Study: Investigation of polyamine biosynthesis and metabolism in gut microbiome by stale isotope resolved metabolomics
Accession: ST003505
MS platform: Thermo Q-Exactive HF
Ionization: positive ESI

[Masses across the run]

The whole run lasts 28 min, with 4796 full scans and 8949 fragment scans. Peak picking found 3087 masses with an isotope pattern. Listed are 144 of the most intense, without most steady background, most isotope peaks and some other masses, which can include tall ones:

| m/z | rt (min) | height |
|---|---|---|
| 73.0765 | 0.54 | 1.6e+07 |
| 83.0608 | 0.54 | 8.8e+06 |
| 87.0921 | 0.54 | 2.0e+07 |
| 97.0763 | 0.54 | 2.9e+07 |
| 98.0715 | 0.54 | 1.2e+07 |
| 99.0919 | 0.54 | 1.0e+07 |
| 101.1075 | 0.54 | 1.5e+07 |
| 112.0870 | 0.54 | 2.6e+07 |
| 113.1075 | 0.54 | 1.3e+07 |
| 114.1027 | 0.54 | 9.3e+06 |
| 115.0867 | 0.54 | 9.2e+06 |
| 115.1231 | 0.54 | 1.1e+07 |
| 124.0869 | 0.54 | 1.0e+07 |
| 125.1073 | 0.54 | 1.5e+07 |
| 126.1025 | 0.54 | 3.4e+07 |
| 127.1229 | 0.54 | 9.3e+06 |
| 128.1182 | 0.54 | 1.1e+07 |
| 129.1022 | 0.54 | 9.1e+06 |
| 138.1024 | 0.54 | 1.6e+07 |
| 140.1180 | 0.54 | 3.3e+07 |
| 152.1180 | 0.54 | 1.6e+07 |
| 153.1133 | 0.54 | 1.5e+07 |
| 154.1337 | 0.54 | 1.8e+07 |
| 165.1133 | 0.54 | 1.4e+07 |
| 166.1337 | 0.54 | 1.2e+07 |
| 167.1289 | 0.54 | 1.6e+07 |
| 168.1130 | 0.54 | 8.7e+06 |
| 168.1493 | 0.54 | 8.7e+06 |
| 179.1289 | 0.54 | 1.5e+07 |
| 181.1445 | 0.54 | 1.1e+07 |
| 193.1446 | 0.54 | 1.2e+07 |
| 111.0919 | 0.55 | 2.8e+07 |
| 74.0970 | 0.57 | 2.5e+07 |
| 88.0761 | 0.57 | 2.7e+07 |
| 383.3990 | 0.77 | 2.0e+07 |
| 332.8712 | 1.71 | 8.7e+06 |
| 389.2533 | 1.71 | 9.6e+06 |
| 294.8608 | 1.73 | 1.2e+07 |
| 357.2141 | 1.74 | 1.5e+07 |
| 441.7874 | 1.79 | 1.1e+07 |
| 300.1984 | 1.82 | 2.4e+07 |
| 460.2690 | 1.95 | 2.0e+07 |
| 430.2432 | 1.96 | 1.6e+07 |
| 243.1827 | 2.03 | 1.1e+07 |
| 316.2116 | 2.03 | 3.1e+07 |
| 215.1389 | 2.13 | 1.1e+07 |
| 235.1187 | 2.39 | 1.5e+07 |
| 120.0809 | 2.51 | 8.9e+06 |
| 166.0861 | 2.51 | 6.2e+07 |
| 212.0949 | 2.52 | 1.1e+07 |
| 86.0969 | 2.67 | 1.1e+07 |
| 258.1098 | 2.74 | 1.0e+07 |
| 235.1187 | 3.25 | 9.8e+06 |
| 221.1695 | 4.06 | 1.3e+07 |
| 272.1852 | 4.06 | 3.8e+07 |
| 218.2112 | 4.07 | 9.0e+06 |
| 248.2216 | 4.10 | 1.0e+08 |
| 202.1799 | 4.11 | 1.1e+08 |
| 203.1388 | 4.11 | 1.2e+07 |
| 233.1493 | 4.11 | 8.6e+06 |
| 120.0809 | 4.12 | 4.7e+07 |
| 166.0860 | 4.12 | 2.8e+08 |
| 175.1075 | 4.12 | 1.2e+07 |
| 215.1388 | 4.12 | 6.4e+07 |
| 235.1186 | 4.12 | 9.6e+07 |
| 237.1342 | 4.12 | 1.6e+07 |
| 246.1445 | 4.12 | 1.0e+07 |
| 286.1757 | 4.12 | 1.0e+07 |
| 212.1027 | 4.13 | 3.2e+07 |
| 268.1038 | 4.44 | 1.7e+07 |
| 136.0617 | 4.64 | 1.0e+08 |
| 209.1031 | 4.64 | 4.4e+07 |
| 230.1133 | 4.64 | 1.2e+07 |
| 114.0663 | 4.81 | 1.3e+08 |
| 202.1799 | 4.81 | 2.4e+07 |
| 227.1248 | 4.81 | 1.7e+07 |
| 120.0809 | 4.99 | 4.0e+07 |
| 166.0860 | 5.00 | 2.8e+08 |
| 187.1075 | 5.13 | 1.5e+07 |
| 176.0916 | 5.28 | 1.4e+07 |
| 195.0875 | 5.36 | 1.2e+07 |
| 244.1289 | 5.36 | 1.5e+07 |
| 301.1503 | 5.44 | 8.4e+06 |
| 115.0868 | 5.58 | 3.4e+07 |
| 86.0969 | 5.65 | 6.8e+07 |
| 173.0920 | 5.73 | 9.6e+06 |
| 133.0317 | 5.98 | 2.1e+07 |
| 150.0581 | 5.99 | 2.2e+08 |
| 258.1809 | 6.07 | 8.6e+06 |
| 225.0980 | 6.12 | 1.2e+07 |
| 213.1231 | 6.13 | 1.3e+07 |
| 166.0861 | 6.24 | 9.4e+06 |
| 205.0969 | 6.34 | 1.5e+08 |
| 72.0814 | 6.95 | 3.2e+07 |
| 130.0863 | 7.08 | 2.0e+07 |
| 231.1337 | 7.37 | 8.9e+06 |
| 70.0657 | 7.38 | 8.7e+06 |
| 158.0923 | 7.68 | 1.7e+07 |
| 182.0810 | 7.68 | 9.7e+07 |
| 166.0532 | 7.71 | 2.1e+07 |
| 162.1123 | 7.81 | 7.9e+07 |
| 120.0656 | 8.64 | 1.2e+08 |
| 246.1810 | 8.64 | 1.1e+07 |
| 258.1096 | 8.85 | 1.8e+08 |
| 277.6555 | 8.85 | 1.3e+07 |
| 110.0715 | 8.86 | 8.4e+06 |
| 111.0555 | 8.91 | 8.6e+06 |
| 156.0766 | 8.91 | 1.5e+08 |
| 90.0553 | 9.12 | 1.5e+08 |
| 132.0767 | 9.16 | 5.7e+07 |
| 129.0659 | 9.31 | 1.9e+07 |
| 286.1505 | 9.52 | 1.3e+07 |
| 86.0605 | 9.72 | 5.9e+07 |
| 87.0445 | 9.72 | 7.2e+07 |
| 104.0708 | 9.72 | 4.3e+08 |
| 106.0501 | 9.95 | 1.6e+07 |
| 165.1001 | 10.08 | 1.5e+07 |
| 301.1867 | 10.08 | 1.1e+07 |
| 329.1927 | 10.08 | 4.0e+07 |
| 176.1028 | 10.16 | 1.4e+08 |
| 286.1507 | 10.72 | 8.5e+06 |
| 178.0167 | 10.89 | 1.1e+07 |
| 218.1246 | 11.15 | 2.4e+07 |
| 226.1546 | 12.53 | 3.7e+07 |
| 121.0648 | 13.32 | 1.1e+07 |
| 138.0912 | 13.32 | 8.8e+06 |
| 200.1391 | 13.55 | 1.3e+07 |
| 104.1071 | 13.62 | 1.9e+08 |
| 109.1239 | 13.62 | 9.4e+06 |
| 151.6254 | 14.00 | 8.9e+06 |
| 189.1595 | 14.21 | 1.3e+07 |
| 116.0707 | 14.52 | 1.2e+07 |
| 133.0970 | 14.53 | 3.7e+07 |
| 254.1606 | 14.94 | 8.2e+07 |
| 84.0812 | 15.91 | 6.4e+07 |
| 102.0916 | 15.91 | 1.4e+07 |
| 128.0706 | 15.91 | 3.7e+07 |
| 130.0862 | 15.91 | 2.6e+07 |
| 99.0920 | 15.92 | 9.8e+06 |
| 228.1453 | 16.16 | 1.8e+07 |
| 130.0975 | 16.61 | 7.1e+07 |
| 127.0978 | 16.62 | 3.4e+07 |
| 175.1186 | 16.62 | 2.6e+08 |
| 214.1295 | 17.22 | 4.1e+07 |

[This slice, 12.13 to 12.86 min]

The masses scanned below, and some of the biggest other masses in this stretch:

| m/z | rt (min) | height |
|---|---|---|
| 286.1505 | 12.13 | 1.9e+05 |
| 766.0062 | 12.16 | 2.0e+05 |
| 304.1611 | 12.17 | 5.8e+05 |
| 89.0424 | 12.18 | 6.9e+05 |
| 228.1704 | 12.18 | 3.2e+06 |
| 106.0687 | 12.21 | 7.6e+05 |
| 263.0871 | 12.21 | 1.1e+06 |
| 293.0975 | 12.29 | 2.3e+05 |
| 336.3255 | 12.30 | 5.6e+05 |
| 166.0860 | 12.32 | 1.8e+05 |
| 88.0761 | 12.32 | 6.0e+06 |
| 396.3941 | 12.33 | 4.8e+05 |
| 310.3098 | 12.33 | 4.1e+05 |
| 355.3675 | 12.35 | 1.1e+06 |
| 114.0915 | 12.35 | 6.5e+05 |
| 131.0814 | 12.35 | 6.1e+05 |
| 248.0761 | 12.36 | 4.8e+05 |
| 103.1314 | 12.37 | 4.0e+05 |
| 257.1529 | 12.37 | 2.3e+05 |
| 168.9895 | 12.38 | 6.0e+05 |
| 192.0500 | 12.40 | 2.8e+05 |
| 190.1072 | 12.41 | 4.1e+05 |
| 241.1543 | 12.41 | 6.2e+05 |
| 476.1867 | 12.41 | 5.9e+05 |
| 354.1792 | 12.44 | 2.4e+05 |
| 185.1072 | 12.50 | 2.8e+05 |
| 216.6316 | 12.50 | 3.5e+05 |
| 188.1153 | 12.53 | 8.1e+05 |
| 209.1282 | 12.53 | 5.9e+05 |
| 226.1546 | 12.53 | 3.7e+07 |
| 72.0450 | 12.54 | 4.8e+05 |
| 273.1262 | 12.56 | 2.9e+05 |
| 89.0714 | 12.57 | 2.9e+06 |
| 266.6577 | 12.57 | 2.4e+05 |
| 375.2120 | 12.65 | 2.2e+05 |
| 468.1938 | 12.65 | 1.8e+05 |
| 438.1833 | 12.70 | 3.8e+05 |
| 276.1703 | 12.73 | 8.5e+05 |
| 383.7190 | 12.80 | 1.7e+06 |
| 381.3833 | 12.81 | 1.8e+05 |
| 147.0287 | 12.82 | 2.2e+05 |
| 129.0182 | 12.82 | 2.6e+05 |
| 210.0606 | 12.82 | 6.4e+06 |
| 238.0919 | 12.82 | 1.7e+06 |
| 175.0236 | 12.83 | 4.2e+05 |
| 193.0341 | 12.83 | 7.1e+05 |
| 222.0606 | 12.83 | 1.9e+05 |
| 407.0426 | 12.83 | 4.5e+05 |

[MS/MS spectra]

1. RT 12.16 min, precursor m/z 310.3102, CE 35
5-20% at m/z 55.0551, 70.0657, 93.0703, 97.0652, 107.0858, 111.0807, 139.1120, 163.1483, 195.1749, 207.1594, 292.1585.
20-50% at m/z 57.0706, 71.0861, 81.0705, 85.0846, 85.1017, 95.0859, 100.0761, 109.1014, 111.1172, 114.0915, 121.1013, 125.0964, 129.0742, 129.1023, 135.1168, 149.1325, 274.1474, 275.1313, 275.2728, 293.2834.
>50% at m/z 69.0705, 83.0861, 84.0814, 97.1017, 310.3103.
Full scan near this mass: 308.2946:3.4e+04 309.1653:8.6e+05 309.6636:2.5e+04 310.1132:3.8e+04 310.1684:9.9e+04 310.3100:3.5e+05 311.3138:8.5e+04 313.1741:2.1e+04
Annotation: Ion formula C20H40NO+; adduct and structure open. Estimated probability 0.99.
Peak formulas, by exact mass:
m/z 55.0551 C4H7+
m/z 57.0706 C4H9+
m/z 69.0705 C5H9+
m/z 70.0657 C4H8N+
m/z 71.0861 C5H11+
m/z 81.0705 C6H9+
m/z 83.0861 C6H11+
m/z 84.0814 C5H10N+
m/z 85.1017 C6H13+
m/z 93.0703 C7H9+
m/z 95.0859 C7H11+
m/z 97.0652 C6H9O+
m/z 97.1017 C7H13+
m/z 100.0761 C5H10NO+
m/z 107.0858 C8H11+
m/z 109.1014 C8H13+
m/z 111.0807 C7H11O+
m/z 111.1172 C8H15+
m/z 114.0915 C6H12NO+
m/z 121.1013 C9H13+
m/z 125.0964 C8H13O+
m/z 135.1168 C10H15+
m/z 139.1120 C9H15O+
m/z 149.1325 C11H17+
m/z 163.1483 C12H19+
m/z 195.1749 C13H23O+
m/z 310.3103 precursor

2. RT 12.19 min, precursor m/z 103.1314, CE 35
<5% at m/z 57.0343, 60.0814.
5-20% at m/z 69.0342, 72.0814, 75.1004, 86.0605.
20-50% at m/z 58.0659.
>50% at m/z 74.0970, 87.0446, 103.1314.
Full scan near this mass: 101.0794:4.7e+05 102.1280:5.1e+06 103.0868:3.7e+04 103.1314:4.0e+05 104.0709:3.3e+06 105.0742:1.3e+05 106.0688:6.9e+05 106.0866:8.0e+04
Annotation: Formula: undetermined. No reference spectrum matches.

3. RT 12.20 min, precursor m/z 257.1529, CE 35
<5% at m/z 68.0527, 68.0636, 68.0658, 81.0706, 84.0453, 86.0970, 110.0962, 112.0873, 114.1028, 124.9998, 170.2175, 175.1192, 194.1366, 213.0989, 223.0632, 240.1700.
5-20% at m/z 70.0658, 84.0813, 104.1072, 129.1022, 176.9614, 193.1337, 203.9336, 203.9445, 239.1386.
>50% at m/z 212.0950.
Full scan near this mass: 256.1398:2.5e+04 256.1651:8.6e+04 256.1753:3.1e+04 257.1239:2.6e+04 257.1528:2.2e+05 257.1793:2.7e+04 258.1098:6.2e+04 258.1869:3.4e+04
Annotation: Losses from the precursor: C2H7N to 212.0950. By mass alone: 104.1072 C5H14NO+, 84.0813 C5H10N+, 70.0658 C4H8N+. Formula: undetermined. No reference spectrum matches.

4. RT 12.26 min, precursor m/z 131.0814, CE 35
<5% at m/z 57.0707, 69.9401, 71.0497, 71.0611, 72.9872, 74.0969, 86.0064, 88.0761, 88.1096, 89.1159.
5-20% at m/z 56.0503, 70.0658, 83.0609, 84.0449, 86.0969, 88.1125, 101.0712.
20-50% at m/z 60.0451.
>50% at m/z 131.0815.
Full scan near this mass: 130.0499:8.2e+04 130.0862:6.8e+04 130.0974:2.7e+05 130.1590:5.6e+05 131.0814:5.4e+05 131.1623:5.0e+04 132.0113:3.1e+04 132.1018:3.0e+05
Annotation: Tentative composition C5H11N2O2+. Estimated probability 0.51.
Peak formulas, by exact mass:
m/z 56.0503 C3H6N+
m/z 57.0707 C4H9+
m/z 60.0451 C2H6NO+
m/z 70.0658 C4H8N+
m/z 71.0497 C4H7O+
m/z 71.0611 C3H7N2+
m/z 83.0609 C4H7N2+
m/z 84.0449 C4H6NO+
m/z 88.0761 C4H10NO+
m/z 101.0712 C4H9N2O+
m/z 131.0815 precursor

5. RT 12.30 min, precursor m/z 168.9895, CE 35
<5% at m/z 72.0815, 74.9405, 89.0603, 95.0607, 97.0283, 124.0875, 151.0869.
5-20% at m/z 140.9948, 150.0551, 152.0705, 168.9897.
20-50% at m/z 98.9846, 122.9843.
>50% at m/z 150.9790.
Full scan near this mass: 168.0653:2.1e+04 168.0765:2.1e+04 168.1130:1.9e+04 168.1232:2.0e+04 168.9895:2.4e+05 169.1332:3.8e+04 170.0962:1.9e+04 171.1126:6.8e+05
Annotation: C3H6O6P+; most likely C3H5O6P as [M+H]+. No structure assigned. Estimated probability 0.96.
Peak formulas, by exact mass:
m/z 98.9846 H4O4P+
m/z 122.9843 C2H4O4P+
m/z 140.9948 C2H6O5P+
m/z 150.9790 C3H4O5P+
m/z 168.9897 precursor

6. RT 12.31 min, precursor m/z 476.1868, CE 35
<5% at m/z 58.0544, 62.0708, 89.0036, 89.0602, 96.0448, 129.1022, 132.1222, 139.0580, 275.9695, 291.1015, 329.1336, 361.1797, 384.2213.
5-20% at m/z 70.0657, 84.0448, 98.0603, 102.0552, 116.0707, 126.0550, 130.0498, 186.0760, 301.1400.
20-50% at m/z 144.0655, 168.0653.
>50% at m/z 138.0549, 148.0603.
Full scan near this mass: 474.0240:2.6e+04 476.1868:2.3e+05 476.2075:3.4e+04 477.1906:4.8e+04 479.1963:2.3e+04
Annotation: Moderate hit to (anNAM)-Ae, CC(=O)NC1C2OCC(O2)C(O)C1OC(C)C(=O)NC(C)C(=O)NC(CCC(=O)O)C(=O)O; C19H29N3O11 as [M+H]+. The formula is firmer than the structure.
Peak formulas, by exact mass:
m/z 98.0603 C5H8NO+
m/z 102.0552 C4H8NO2+
m/z 116.0707 C5H10NO2+
m/z 126.0550 C6H8NO2+
m/z 129.1022 C6H13N2O+
m/z 130.0498 C5H8NO3+
m/z 138.0549 C7H8NO2+
m/z 144.0655 C6H10NO3+
m/z 148.0603 C5H10NO4+
m/z 168.0653 C8H10NO3+
m/z 186.0760 C8H12NO4+
m/z 301.1400 C13H21N2O6+

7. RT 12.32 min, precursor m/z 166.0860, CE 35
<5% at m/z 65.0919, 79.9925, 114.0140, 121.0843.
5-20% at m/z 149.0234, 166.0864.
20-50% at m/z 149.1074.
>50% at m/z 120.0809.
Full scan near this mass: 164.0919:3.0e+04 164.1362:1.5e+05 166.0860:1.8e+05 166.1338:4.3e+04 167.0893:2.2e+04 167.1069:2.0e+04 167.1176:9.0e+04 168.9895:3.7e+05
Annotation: C9H12NO2+; most likely C9H11NO2 as [M+H]+. No structure assigned. Estimated probability 0.96.
Peak formulas, by exact mass:
m/z 120.0809 C8H10N+
m/z 166.0864 precursor
Ranked candidates for C9H11NO2 [M+H]+:
33% Phenylalanine, NC(Cc1ccccc1)C(=O)O
67% something else

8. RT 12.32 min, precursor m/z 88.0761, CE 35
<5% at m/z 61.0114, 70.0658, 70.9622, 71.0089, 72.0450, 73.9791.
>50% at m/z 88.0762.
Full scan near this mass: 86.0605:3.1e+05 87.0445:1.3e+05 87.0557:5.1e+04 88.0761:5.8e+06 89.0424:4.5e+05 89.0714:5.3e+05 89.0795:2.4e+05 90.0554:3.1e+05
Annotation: Ion formula C4H10NO+; adduct and structure open. Estimated probability 0.91.
Peak formulas, by exact mass:
m/z 70.0658 C4H8N+
m/z 72.0450 C3H6NO+
m/z 88.0762 precursor
Ranked candidates for C4H9NO [M+H]+:
13% 2-(1-Aziridinyl)ethanol, OCCN1CC1
4% butanal oxime, CCCC=NO
4% 2-(methylamino)prop-2-en-1-ol, C=C(CO)NC
79% something else

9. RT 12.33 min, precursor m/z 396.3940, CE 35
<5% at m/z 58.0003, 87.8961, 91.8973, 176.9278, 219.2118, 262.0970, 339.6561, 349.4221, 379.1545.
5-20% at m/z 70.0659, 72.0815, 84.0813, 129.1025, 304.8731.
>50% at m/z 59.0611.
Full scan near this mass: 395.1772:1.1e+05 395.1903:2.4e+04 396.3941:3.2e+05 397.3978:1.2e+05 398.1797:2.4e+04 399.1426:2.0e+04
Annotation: Ion formula C24H50N3O+; adduct and structure open. This ion alone may not settle the call. Estimated probability 0.93.
Peak formulas, by exact mass:
m/z 59.0611 C2H7N2+
m/z 70.0659 C4H8N+
m/z 72.0815 C4H10N+
m/z 84.0813 C5H10N+
m/z 129.1025 C6H13N2O+

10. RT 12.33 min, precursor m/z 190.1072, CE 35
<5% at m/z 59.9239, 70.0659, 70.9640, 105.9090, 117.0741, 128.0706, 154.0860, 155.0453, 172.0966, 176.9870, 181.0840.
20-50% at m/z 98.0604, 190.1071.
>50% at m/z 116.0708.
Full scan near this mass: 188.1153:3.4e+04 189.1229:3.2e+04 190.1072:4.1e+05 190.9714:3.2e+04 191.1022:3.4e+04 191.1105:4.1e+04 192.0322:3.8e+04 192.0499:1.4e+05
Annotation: Ion formula C8H16NO4+; adduct and structure open. Estimated probability 1.00.
Peak formulas, by exact mass:
m/z 98.0604 C5H8NO+
m/z 116.0708 C5H10NO2+
m/z 128.0706 C6H10NO2+
m/z 190.1071 precursor

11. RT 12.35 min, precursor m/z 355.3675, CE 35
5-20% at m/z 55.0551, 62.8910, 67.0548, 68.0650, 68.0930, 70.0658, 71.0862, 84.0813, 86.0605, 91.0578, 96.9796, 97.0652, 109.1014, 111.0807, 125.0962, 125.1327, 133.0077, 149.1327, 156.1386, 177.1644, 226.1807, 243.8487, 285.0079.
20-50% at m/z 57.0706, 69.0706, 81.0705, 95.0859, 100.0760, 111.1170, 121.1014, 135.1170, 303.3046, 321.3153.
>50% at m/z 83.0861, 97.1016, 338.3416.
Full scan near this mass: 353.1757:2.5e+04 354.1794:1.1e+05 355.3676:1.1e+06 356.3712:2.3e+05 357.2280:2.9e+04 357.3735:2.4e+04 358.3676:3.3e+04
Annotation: Ion formula C22H47N2O+; adduct and structure open. Estimated probability 0.98.
Peak formulas, by exact mass:
m/z 55.0551 C4H7+
m/z 57.0706 C4H9+
m/z 67.0548 C5H7+
m/z 69.0706 C5H9+
m/z 70.0658 C4H8N+
m/z 71.0862 C5H11+
m/z 81.0705 C6H9+
m/z 83.0861 C6H11+
m/z 84.0813 C5H10N+
m/z 86.0605 C4H8NO+
m/z 95.0859 C7H11+
m/z 97.0652 C6H9O+
m/z 97.1016 C7H13+
m/z 100.0760 C5H10NO+
m/z 109.1014 C8H13+
m/z 111.0807 C7H11O+
m/z 111.1170 C8H15+
m/z 121.1014 C9H13+
m/z 125.0962 C8H13O+
m/z 125.1327 C9H17+
m/z 135.1170 C10H15+
m/z 149.1327 C11H17+
m/z 156.1386 C9H18NO+
m/z 177.1644 C13H21+
m/z 338.3416 C22H44NO+

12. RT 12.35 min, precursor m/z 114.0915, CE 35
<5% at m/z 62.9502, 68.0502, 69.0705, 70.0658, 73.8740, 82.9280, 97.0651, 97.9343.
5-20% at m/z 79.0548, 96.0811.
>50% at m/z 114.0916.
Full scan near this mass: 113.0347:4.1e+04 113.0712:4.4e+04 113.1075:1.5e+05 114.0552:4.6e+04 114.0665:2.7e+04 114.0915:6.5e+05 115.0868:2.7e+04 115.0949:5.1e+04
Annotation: Ion formula C6H12NO+; adduct and structure open. Estimated probability 1.00.
Peak formulas, by exact mass:
m/z 68.0502 C4H6N+
m/z 69.0705 C5H9+
m/z 70.0658 C4H8N+
m/z 79.0548 C6H7+
m/z 96.0811 C6H10N+
m/z 97.0651 C6H9O+
m/z 114.0916 precursor

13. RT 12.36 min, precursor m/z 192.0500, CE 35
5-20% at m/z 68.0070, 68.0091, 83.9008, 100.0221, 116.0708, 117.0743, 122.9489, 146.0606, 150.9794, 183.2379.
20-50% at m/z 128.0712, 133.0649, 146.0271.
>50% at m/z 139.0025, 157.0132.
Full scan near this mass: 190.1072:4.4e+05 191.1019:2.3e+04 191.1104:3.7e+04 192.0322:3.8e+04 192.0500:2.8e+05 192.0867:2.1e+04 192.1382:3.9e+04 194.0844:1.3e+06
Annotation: Likely Aconitic acid, O=C(O)C=C(CC(=O)O)C(=O)O (C6H6O6, [M+NH4]+).

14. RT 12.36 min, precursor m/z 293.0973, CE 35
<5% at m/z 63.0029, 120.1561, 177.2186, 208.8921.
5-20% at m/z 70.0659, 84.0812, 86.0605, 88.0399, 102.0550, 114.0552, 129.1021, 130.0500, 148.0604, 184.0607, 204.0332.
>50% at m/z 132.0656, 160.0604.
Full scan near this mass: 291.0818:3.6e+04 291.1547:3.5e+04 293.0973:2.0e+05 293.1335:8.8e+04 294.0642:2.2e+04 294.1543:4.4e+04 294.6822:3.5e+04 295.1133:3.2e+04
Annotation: Likely EDTA, O=C(O)CN(CCN(CC(=O)O)CC(=O)O)CC(=O)O (C10H16N2O8, [M+H]+). Estimated probability 0.89. Class: Carboxylic acids and derivatives.
Peak formulas, by exact mass:
m/z 70.0659 C4H8N+
m/z 84.0812 C5H10N+
m/z 86.0605 C4H8NO+
m/z 88.0399 C3H6NO2+
m/z 102.0550 C4H8NO2+
m/z 114.0552 C5H8NO2+
m/z 129.1021 C6H13N2O+
m/z 130.0500 C5H8NO3+
m/z 132.0656 C5H10NO3+
m/z 148.0604 C5H10NO4+ (piece *CN(CC(=O)O)CC(=O)O)
m/z 160.0604 C6H10NO4+ (piece *CCN(CC(=O)O)CC(=O)O)
m/z 184.0607 C8H10NO4+
Ranked candidates for C10H16N2O8 [M+H]+:
89% EDTA, O=C(O)CN(CCN(CC(=O)O)CC(=O)O)CC(=O)O
11% something else

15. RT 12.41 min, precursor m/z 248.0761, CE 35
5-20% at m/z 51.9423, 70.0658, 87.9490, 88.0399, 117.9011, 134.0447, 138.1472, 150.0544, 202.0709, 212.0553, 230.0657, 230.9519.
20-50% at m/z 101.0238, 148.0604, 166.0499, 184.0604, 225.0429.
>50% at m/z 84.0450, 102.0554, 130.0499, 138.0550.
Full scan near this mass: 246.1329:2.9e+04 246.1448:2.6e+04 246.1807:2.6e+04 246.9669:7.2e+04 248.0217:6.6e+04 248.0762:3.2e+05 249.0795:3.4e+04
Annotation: [M+H]+ of C9H13NO7; best candidate, uncertain: N(2)-Succinylglutamate, O=C(O)CCC(=O)NC(CCC(=O)O)C(=O)O. Estimated probability 0.62.
Peak formulas, by exact mass:
m/z 70.0658 C4H8N+
m/z 84.0450 C4H6NO+
m/z 88.0399 C3H6NO2+
m/z 101.0238 C4H5O3+
m/z 102.0554 C4H8NO2+
m/z 130.0499 C5H8NO3+
m/z 134.0447 C4H8NO4+
m/z 138.0550 C7H8NO2+
m/z 148.0604 C5H10NO4+
m/z 150.0544 C8H8NO2+
m/z 166.0499 C8H8NO3+
m/z 184.0604 C8H10NO4+
m/z 202.0709 C8H12NO5+
m/z 212.0553 C9H10NO5+
m/z 230.0657 C9H12NO6+
Ranked candidates for C9H13NO7 [M+H]+:
62% N(2)-Succinylglutamate, O=C(O)CCC(=O)NC(CCC(=O)O)C(=O)O
38% something else

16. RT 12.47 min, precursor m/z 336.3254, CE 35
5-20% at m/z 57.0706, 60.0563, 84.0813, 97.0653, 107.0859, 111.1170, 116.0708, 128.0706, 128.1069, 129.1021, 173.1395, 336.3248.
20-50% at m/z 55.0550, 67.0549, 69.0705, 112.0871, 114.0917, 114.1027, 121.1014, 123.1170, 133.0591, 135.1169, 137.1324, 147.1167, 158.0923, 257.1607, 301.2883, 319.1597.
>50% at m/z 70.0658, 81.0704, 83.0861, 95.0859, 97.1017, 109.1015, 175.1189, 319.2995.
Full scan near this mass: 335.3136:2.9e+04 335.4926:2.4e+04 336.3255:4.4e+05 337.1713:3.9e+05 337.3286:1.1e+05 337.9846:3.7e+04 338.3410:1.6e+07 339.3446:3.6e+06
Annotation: Ion formula C22H42NO+; adduct and structure open. Estimated probability 0.94.
Peak formulas, by exact mass:
m/z 55.0550 C4H7+
m/z 57.0706 C4H9+
m/z 67.0549 C5H7+
m/z 69.0705 C5H9+
m/z 70.0658 C4H8N+
m/z 81.0704 C6H9+
m/z 83.0861 C6H11+
m/z 84.0813 C5H10N+
m/z 95.0859 C7H11+
m/z 97.0653 C6H9O+
m/z 97.1017 C7H13+
m/z 107.0859 C8H11+
m/z 109.1015 C8H13+
m/z 111.1170 C8H15+
m/z 114.0917 C6H12NO+
m/z 121.1014 C9H13+
m/z 123.1170 C9H15+
m/z 128.1069 C7H14NO+
m/z 135.1169 C10H15+
m/z 137.1324 C10H17+
m/z 147.1167 C11H15+
m/z 319.2995 C22H39O+
m/z 336.3248 precursor

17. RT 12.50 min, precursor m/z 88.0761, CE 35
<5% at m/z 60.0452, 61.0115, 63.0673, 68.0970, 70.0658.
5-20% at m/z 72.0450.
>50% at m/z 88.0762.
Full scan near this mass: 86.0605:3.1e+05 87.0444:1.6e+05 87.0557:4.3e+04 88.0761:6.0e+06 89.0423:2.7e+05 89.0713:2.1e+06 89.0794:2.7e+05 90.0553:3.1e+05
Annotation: Ion formula C4H10NO+; adduct and structure open. Estimated probability 0.91.
Peak formulas, by exact mass:
m/z 60.0452 C2H6NO+
m/z 70.0658 C4H8N+
m/z 72.0450 C3H6NO+
m/z 88.0762 precursor
Ranked candidates for C4H9NO [M+H]+:
14% Dimethylacetamide, CC(=O)N(C)C
9% Butyramide, CCCC(N)=O
8% Isobutyramide, CC(C)C(N)=O
6% 2-amino-2-methylcyclopropan-1-ol, CC1(N)CC1O
5% 4-iminobutan-2-ol, CC(O)CC=N
58% something else

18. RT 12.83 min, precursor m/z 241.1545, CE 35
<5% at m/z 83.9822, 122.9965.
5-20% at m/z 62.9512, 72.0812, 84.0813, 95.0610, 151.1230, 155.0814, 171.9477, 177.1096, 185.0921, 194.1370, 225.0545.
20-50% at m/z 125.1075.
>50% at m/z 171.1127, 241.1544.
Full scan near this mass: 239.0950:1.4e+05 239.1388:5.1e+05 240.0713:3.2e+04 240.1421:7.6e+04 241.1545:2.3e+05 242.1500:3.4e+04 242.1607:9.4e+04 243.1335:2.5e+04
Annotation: Losses from the precursor: C4H8 to 185.0921. By mass alone: 151.1230 C9H15N2+, 125.1075 C7H13N2+, 95.0610 C5H7N2+, 84.0813 C5H10N+, 72.0812 C4H10N+. Formula: undetermined. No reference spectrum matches.

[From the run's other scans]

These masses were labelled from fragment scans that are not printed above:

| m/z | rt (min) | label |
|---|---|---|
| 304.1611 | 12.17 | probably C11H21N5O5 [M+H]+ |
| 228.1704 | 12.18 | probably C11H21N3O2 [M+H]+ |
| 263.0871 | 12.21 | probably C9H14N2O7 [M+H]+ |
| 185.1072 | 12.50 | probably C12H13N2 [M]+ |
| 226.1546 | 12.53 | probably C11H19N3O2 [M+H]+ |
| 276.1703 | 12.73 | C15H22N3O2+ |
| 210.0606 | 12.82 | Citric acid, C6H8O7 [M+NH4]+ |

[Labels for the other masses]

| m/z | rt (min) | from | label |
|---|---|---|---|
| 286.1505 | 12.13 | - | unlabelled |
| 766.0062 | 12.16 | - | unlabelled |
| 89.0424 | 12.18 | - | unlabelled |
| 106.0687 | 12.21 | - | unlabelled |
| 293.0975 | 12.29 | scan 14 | likely EDTA, C10H16N2O8 [M+H]+, usually a lab contaminant |
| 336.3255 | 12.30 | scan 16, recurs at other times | C22H42NO+ (perhaps background, or a peak's tail) |
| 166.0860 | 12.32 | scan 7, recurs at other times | probably C9H11NO2 [M+H]+ (perhaps background, or a peak's tail) |
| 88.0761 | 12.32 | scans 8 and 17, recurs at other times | C4H10NO+ (perhaps background, or a peak's tail) |
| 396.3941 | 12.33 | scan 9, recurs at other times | probably C24H50N3O+ (perhaps background, or a peak's tail) |
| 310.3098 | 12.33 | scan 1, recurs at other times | C20H40NO+ (perhaps background, or a peak's tail) |
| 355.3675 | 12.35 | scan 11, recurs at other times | C22H47N2O+ (perhaps background, or a peak's tail) |
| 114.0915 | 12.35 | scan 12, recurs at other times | C6H12NO+ (perhaps background, or a peak's tail) |
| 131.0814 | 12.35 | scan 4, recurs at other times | tentatively C5H11N2O2+ (perhaps background, or a peak's tail) |
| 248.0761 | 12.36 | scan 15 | tentatively N(2)-Succinylglutamate, C9H13NO7 [M+H]+ |
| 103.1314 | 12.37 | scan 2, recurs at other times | unlabelled (perhaps background, or a peak's tail) |
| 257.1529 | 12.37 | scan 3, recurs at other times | unlabelled (perhaps background, or a peak's tail) |
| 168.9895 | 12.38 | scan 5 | probably C3H5O6P [M+H]+ |
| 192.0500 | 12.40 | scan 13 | likely Aconitic acid, C6H6O6 [M+NH4]+ |
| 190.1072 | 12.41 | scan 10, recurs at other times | C8H16NO4+ (perhaps background, or a peak's tail) |
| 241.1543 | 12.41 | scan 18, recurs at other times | unlabelled (perhaps background, or a peak's tail) |
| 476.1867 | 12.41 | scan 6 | tentatively (anNAM)-Ae or an isomer, C19H29N3O11 [M+H]+ |
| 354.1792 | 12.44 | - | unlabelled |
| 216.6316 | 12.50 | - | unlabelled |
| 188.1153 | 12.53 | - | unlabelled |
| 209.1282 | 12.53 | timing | probably [M+H-NH3]+ of the molecule that gives 226.1546 (C11H19N3O2) |
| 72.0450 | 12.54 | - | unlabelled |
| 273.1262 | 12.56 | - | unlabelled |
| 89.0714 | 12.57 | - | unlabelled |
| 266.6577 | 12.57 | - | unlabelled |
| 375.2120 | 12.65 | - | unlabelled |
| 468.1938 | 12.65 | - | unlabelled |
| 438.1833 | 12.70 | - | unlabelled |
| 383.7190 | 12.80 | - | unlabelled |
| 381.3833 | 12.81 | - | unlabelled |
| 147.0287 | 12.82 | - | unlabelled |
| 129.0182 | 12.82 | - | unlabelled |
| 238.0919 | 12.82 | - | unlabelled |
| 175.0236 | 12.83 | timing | probably [M+H-H2O]+ of the molecule that gives 210.0606 (Citric acid) |
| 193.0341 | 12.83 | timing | probably [M+H]+ of the molecule that gives 210.0606 (Citric acid) |
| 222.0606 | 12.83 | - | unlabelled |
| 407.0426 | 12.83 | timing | probably [2M+Na]+ of the molecule that gives 210.0606 (Citric acid) |

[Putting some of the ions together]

- At 12.53 min, 2 masses probably come from one molecule, C11H19N3O2: 226.1546 [M+H]+ and 209.1282 [M+H-NH3]+.
- At 12.82 min, 4 masses probably come from one molecule, Citric acid (C6H8O7): 210.0606 [M+NH4]+, 193.0341 [M+H]+, 175.0236 [M+H-H2O]+ and 407.0426 [2M+Na]+.